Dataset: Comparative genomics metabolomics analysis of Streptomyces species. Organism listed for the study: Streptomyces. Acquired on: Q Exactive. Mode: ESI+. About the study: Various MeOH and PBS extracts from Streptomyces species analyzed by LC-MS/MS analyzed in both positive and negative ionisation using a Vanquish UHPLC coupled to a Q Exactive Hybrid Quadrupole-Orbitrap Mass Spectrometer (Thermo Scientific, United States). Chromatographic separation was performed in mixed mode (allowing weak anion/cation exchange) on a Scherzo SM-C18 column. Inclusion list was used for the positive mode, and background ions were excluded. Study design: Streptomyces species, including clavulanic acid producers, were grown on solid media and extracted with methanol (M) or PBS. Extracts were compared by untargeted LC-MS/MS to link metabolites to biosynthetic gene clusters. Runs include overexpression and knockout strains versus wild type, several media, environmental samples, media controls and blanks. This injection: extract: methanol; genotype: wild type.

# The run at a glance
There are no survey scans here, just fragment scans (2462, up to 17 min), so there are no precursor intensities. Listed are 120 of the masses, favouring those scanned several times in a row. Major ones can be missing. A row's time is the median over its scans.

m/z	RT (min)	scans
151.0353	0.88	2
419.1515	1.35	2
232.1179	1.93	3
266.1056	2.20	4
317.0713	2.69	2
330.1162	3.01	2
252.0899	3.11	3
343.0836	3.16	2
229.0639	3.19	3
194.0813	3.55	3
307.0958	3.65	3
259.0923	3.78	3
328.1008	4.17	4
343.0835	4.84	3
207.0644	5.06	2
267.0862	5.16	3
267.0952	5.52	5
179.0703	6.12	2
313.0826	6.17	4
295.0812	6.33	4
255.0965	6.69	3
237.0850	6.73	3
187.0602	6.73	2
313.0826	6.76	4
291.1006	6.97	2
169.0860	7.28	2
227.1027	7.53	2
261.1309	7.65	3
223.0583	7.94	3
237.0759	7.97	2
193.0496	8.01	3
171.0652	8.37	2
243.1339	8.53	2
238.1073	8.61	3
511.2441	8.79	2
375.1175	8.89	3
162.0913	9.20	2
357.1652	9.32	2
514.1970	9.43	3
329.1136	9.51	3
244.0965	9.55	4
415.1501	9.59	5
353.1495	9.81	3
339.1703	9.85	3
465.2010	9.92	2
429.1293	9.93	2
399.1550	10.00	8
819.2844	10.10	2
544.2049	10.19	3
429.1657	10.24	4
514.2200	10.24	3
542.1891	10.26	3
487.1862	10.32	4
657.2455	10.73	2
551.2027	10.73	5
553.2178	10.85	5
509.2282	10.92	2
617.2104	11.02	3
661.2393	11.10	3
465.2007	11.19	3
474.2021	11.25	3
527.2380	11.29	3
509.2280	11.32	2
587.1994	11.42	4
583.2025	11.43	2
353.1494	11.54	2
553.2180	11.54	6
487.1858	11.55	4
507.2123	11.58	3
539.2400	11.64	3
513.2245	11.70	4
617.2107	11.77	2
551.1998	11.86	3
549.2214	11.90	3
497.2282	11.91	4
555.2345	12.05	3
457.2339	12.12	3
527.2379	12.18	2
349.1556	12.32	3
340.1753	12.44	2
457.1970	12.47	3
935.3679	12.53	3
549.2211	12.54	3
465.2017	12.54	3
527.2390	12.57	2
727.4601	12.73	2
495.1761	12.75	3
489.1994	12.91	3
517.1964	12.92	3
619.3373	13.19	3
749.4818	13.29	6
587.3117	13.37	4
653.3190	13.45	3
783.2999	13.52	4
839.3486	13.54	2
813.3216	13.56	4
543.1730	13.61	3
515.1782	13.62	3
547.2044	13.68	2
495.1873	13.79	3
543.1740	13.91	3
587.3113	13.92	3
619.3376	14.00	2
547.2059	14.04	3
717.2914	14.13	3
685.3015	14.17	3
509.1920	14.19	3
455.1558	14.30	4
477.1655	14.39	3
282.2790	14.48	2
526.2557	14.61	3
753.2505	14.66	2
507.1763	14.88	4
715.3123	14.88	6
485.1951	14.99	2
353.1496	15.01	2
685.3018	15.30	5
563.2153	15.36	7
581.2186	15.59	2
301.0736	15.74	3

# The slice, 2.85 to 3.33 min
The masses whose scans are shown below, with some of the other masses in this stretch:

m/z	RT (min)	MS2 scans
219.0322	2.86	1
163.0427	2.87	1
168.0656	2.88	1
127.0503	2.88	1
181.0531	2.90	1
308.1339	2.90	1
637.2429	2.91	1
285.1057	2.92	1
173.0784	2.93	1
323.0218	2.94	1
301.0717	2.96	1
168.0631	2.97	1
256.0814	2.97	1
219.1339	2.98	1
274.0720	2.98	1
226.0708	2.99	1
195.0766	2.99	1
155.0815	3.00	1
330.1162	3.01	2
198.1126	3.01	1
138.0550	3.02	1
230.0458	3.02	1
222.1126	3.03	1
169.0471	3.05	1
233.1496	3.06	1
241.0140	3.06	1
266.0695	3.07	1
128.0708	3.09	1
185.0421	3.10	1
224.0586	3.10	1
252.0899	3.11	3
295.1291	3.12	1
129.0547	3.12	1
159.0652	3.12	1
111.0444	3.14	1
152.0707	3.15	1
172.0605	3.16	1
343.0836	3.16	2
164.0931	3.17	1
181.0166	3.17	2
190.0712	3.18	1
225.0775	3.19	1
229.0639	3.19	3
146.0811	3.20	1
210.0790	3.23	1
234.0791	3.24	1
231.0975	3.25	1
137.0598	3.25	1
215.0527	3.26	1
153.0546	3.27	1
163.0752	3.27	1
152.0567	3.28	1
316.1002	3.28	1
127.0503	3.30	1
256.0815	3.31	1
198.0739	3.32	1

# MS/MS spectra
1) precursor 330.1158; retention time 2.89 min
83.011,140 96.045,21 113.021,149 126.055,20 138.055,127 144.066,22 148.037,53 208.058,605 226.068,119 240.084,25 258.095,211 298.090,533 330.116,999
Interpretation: Ion C12H21NNaO8+, likely [M+Na]+ of C12H21NO8; structure open. Estimated probability 0.98. Class: Organooxygen compounds.
Fragment ions:
- 83.011 C2H4NaO2+
- 113.021 C3H6NaO3+
- 138.055 C7H8NO2+
- 148.037 C6H7NNaO2+
- 208.058 C8H11NNaO4+
- 226.068 C8H13NNaO5+
- 240.084 C9H15NNaO5+
- 258.095 C9H17NNaO6+
- 298.090 C11H17NNaO7+
- 330.116 precursor
Structure candidates for C12H21NO8 [M+Na]+, most likely first:
- 49% COC1OC(CO)C(O)C(OC(C)C(=O)O)C1NC(C)=O
- 51% none of these

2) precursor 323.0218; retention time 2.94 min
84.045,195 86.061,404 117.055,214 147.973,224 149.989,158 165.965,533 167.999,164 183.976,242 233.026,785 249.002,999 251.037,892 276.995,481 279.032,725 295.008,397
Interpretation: Precursor loses CO2 to 279.032. Low-mass fragments fit 117.055 C5H9O3+, 86.061 C4H8NO+, 84.045 C4H6NO+. Possible markers: 84.045 (glutamate or glutamine fragment).

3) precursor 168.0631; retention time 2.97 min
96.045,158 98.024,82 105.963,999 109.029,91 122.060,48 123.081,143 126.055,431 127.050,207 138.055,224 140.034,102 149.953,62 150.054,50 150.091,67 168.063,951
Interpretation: Ion formula C6H11NNaO3+; adduct and structure open. Another ion of the same compound would help confirm this.

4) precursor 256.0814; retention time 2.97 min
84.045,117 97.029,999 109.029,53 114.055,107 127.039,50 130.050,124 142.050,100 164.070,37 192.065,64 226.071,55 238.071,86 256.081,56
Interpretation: Ion formula C11H14NO6+; adduct and structure open. Estimated probability 0.99. Class: Carboxylic acids and derivatives.
Fragment ions:
- 84.045 C4H6NO+
- 97.029 C5H5O2+
- 109.029 C6H5O2+
- 114.055 C5H8NO2+
- 127.039 C6H7O3+
- 130.050 C5H8NO3+
- 142.050 C6H8NO3+
- 192.065 C10H10NO3+
- 226.071 C10H12NO5+
- 238.071 C11H12NO5+
- 256.081 precursor

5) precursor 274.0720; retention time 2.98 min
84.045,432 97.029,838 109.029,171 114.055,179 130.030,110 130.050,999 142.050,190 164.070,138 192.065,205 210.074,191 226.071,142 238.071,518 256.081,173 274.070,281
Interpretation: Low-mass fragments fit 142.050 C6H8NO3+, 109.029 C6H5O2+, 97.029 C5H5O2+, 84.045 C4H6NO+. Possible markers: 84.045 (glutamate or glutamine fragment).

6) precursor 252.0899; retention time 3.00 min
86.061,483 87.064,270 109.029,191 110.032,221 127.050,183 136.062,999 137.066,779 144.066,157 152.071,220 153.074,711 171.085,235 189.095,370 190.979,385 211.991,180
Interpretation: Low-mass fragments fit 144.066 C6H10NO3+, 136.062 C5H6N5+, 86.061 C4H8NO+. Possible markers: 136.062 (protonated adenine).

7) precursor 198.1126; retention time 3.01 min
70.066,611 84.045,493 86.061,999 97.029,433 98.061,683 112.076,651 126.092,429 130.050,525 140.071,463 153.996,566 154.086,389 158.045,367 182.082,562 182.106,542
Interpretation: Ion C10H16NO3+, likely [M+H]+ of C10H15NO3; structure open. Estimated probability 0.72.
Fragment ions:
- 70.066 C4H8N+
- 84.045 C4H6NO+
- 86.061 C4H8NO+
- 97.029 C5H5O2+
- 98.061 C5H8NO+
- 112.076 C6H10NO+
- 126.092 C7H12NO+
- 130.050 C5H8NO3+
- 140.071 C7H10NO2+
- 154.086 C8H12NO2+
- 182.082 C9H12NO3+

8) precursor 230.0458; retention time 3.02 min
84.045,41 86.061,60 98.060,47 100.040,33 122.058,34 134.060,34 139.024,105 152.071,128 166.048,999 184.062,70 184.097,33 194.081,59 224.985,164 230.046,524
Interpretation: Ion C7H13NNaO4S+, likely [M+Na]+ of C7H13NO4S; structure open. Estimated probability 0.94. Class: Carboxylic acids and derivatives.
Fragment ions:
- 84.045 C4H6NO+
- 86.061 C4H8NO+
- 98.060 C5H8NO+
- 166.048 C6H9NNaO3+
- 230.046 precursor
Structure candidates for C7H13NO4S [M+Na]+, most likely first:
- 44% N-Acetylmethionine sulfoxide, CC(=O)NC(CCS(C)=O)C(=O)O
- 56% none of these

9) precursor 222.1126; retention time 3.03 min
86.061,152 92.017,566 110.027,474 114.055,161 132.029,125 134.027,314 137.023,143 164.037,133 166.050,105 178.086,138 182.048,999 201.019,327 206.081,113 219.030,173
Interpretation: Ion formula C12H16NO3+; adduct and structure open. This scan alone may not settle the call. Some main peaks are unassigned, so the spectrum may be mixed.

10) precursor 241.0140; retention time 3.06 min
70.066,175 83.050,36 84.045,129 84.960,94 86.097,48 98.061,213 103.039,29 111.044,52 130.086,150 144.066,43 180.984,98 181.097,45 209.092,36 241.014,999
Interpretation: Low-mass fragments fit 103.039 C4H7O3+, 84.045 C4H6NO+. Possible markers: 84.045 (glutamate or glutamine fragment).

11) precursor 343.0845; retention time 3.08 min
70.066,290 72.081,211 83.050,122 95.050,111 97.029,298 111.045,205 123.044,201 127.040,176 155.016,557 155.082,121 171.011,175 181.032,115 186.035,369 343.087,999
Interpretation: Precursor loses C6H10O5 to 181.032. Low-mass fragments fit 127.040 C6H7O3+, 123.044 C7H7O2+, 111.045 C6H7O2+, 97.029 C5H5O2+, 95.050 C6H7O+.

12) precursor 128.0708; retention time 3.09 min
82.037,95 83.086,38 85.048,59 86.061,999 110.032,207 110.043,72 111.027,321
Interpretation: Ion formula C6H10NO2+; adduct and structure open. This scan alone may not settle the call. Estimated probability 0.97.
Fragment ions:
- 86.061 C4H8NO+

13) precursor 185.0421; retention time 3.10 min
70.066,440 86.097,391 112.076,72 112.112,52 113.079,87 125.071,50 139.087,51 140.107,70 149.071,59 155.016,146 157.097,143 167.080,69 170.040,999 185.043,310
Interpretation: Unassigned.

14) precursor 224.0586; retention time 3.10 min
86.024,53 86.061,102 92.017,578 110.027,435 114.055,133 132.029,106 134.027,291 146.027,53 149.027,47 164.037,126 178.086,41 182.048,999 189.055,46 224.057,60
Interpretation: Ion C7H14NO5S+, likely [M+H]+ of C7H13NO5S; structure open. Estimated probability 0.81.
Fragment ions:
- 86.024 C3H4NO2+
- 86.061 C4H8NO+
- 92.017 C2H6NOS+
- 110.027 C2H8NO2S+
- 114.055 C5H8NO2+
- 132.029 C4H6NO4+
- 134.027 C4H8NO2S+
- 146.027 C5H8NO2S+
- 149.027 C5H9O3S+
- 164.037 C5H10NO3S+
- 182.048 C5H12NO4S+
- 224.057 precursor

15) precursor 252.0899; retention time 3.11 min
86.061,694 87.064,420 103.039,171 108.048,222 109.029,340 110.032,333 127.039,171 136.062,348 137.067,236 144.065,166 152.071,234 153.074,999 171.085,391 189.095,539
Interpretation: Low-mass fragments fit 144.065 C6H10NO3+, 136.062 C5H6N5+, 103.039 C4H7O3+, 86.061 C4H8NO+. Possible markers: 136.062 (protonated adenine).

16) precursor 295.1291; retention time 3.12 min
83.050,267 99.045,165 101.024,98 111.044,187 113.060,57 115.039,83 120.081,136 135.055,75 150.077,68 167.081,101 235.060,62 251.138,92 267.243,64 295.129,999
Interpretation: Ion C14H19N2O5+, likely [M+H]+ of C14H18N2O5; structure open. This scan alone may not settle the call. Estimated probability 0.77.
Fragment ions:
- 83.050 C5H7O+
- 99.045 C5H7O2+
- 101.024 C4H5O3+
- 111.044 C6H7O2+
- 113.060 C6H9O2+
- 115.039 C5H7O3+
- 120.081 C8H10N+
- 135.055 C7H7N2O+
- 150.077 C5H12NO4+
- 167.081 C8H11N2O2+
- 235.060 C12H11O5+
- 295.129 precursor

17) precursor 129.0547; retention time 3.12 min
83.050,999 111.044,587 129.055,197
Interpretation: Ion C6H9O3+, likely [M+H]+ of C6H8O3; structure open. Estimated probability 0.82.
Fragment ions:
- 83.050 C5H7O+
- 111.044 C6H7O2+
- 129.055 precursor

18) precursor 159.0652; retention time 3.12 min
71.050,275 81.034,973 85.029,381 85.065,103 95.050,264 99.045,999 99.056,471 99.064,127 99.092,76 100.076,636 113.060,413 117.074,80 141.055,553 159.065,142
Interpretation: Ion formula C7H11O4+; adduct and structure open. Another ion of the same compound would help confirm this. Estimated probability 0.96.
Fragment ions:
- 71.050 C4H7O+
- 81.034 C5H5O+
- 85.029 C4H5O2+
- 85.065 C5H9O+
- 95.050 C6H7O+
- 99.045 C5H7O2+
- 113.060 C6H9O2+
- 141.055 C7H9O3+
- 159.065 precursor

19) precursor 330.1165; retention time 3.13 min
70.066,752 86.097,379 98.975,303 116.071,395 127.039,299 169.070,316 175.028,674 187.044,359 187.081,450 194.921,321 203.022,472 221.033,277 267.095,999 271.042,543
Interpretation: Ion formula probably C12H21NNaO8+. This scan alone may not settle the call. Estimated probability 0.69.
Fragment ions:
- 70.066 C4H8N+
- 86.097 C5H12N+
- 116.071 C5H10NO2+
- 127.039 C6H7O3+
- 169.070 C5H13O6+
- 187.044 C4H11O8+
Structure candidates for C12H21NO8 [M+Na]+, most likely first:
- 31% COC1OC(CO)C(O)C(OC(C)C(=O)O)C1NC(C)=O
- 69% none of these

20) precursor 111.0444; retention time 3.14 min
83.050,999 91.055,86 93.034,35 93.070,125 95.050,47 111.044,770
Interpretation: Appears at about the same time as scan 17, and together they fit one molecule, C6H8O3, as [M+H]+ there and [M+H-H2O]+ here. That would make the ion C6H7O2+.
Fragment ions:
- 83.050 C5H7O+
- 111.044 precursor
Structure candidates for C6H6O2 [M+H]+, most likely first:
- 9% Resorcinol, Oc1cccc(O)c1
- 8% Catechol, Oc1ccccc1O
- 7% Hydroquinone, Oc1ccc(O)cc1
- 76% none of these

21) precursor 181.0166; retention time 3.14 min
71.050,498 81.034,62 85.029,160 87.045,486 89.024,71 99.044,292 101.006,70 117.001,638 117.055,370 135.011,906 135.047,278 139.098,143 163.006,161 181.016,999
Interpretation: Ion C5H9O5S+, likely [M+H]+ of C5H8O5S; structure open. Estimated probability 0.84.
Fragment ions:
- 71.050 C4H7O+
- 81.034 C5H5O+
- 85.029 C4H5O2+
- 87.045 C4H7O2+
- 89.024 C3H5O3+
- 99.044 C5H7O2+
- 101.006 C4H5OS+
- 117.001 C4H5O2S+
- 117.055 C5H9O3+
- 135.011 C4H7O3S+
- 163.006 C5H7O4S+
- 181.016 precursor
Structure candidates for C5H8O5S [M+H]+, most likely first:
- 44% 3-hydroxy-1,1-dioxothiolane-3-carboxylic acid, O=C(O)C1(O)CCS(=O)(=O)C1
- 56% none of these

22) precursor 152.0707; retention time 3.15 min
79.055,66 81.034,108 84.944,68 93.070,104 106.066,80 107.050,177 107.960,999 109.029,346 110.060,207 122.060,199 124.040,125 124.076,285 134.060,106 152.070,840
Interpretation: Ion formula C8H10NO2+; adduct and structure open. Estimated probability 1.00.
Fragment ions:
- 79.055 C6H7+
- 81.034 C5H5O+
- 93.070 C7H9+
- 106.066 C7H8N+
- 107.050 C7H7O+
- 109.029 C6H5O2+
- 110.060 C6H8NO+
- 122.060 C7H8NO+
- 124.040 C6H6NO2+
- 124.076 C7H10NO+
- 134.060 C8H8NO+
- 152.070 precursor

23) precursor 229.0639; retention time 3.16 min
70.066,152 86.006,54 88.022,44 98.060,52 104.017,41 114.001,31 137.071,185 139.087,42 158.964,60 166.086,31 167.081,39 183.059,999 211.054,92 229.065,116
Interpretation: Ion formula C9H13N2O3S+; adduct and structure open. Estimated probability 0.95. Class: Carboxylic acids and derivatives.
Fragment ions:
- 70.066 C4H8N+
- 86.006 C3H4NS+
- 88.022 C3H6NS+
- 98.060 C5H8NO+
- 104.017 C3H6NOS+
- 137.071 C7H9N2O+
- 139.087 C7H11N2O+
- 183.059 C8H11N2OS+
- 211.054 C9H11N2O2S+
- 229.065 precursor

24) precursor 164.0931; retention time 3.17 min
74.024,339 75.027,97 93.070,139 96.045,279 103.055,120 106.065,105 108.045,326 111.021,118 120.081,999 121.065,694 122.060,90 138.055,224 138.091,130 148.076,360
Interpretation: Low-mass fragments fit 148.076 C9H10NO+, 122.060 C7H8NO+, 121.065 C8H9O+, 120.081 C8H10N+, 108.045 C6H6NO+, 106.065 C7H8N+, 103.055 C8H7+, 96.045 C5H6NO+, 93.070 C7H9+. Possible markers: 120.081 (phenylalanine immonium).

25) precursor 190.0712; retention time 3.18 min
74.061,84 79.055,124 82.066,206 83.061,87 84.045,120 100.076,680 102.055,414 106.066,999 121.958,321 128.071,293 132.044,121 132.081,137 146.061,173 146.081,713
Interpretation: Ion C7H12NO5+, likely [M+H]+ of C7H11NO5; structure open. Estimated probability 0.95.
Fragment ions:
- 74.061 C3H8NO+
- 79.055 C6H7+
- 82.066 C5H8N+
- 84.045 C4H6NO+
- 100.076 C5H10NO+
- 102.055 C4H8NO2+
- 128.071 C6H10NO2+
- 146.081 C6H12NO3+

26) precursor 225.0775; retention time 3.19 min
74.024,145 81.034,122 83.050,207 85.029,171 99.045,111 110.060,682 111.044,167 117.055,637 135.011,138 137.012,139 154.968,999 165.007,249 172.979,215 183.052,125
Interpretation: Low-mass fragments fit 117.055 C5H9O3+, 111.044 C6H7O2+, 110.060 C6H8NO+, 99.045 C5H7O2+, 85.029 C4H5O2+, 83.050 C5H7O+, 81.034 C5H5O+.

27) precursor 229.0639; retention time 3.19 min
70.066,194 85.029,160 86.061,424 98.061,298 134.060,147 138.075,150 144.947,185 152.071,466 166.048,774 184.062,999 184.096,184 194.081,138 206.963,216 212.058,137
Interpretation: Ion formula C9H13N2O3S+; adduct and structure open. This scan alone may not settle the call. Some main peaks are unassigned, so the spectrum may be mixed.

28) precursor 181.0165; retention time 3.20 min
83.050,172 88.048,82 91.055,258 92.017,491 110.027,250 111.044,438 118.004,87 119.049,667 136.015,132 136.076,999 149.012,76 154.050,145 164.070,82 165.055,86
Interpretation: Ion formula C5H9O5S+; adduct and structure open. This scan alone may not settle the call. Some main peaks are unassigned, so the spectrum may be mixed.

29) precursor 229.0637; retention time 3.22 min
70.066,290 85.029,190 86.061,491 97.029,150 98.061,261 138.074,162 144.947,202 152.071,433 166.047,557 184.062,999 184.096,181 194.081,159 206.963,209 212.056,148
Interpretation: Ion formula C9H13N2O3S+; adduct and structure open. This scan alone may not settle the call. Some main peaks are unassigned, so the spectrum may be mixed.

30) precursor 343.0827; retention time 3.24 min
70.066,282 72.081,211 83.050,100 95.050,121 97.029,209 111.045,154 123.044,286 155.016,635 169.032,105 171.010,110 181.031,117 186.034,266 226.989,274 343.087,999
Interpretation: Precursor loses C6H10O5 to 181.031. Low-mass fragments fit 123.044 C7H7O2+, 111.045 C6H7O2+, 97.029 C5H5O2+, 95.050 C6H7O+, 83.050 C5H7O+, 72.081 C4H10N+.

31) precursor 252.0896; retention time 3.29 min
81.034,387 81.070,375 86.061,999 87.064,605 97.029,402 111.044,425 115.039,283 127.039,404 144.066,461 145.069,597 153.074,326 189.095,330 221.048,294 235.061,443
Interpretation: Precursor loses CH5N to 221.048. Low-mass fragments fit 144.066 C6H10NO3+, 115.039 C5H7O3+, 86.061 C4H8NO+, 81.070 C6H9+, 81.034 C5H5O+.

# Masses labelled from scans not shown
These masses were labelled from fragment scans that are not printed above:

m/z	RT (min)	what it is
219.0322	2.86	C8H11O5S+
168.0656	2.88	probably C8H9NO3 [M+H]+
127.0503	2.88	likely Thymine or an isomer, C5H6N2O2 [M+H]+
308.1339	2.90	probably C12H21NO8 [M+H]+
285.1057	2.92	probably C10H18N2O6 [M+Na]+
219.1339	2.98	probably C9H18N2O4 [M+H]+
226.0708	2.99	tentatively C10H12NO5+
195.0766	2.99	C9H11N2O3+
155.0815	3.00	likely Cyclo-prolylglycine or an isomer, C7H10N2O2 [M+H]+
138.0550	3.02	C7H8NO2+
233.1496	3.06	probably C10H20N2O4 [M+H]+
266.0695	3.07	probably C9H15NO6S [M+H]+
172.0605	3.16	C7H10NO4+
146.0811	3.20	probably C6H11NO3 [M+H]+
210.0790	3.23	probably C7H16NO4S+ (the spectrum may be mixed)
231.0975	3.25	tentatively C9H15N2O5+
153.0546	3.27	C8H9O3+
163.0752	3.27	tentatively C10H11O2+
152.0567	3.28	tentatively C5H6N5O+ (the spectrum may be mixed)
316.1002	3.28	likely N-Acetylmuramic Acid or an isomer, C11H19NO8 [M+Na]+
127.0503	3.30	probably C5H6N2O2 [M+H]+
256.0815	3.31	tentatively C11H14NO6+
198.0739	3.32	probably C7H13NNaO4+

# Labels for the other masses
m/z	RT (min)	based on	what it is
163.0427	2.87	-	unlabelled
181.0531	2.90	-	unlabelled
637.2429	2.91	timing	probably [2M+Na]+ of the molecule that gives 308.1339 (C12H21NO8)
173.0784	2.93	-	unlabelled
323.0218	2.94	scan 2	unlabelled
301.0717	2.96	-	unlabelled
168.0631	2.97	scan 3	probably C6H11NNaO3+
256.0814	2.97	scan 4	C11H14NO6+
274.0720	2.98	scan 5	unlabelled
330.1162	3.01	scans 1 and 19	probably C12H21NO8 [M+Na]+
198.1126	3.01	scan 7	probably C10H15NO3 [M+H]+
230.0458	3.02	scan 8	probably C7H13NO4S [M+Na]+
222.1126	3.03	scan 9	probably C12H16NO3+ (the spectrum may be mixed)
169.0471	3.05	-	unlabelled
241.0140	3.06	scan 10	unlabelled
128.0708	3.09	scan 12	probably C6H10NO2+
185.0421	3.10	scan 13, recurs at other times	unlabelled (perhaps background, or a peak's tail)
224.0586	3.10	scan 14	probably C7H13NO5S [M+H]+
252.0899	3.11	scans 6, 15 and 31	unlabelled
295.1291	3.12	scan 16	probably C14H18N2O5 [M+H]+
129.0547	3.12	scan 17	probably C6H8O3 [M+H]+
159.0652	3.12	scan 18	probably C7H11O4+
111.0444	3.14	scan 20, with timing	probably [M+H-H2O]+ of the molecule that gives 129.0547 (C6H8O3)
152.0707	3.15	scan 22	C8H10NO2+
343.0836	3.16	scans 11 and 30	unlabelled
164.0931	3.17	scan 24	unlabelled
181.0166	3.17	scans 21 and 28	probably C5H8O5S [M+H]+
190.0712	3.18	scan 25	probably C7H11NO5 [M+H]+
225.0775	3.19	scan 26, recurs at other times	unlabelled (perhaps background, or a peak's tail)
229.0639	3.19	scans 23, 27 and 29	C9H13N2O3S+
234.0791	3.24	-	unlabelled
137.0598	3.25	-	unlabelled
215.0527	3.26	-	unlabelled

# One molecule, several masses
- At 2.90 min, 2 masses probably come from one molecule, C12H21NO8: 308.1339 [M+H]+ and 637.2429 [2M+Na]+.
- At 3.12 min, 2 masses probably come from one molecule, C6H8O3: 129.0547 [M+H]+ and 111.0444 [M+H-H2O]+.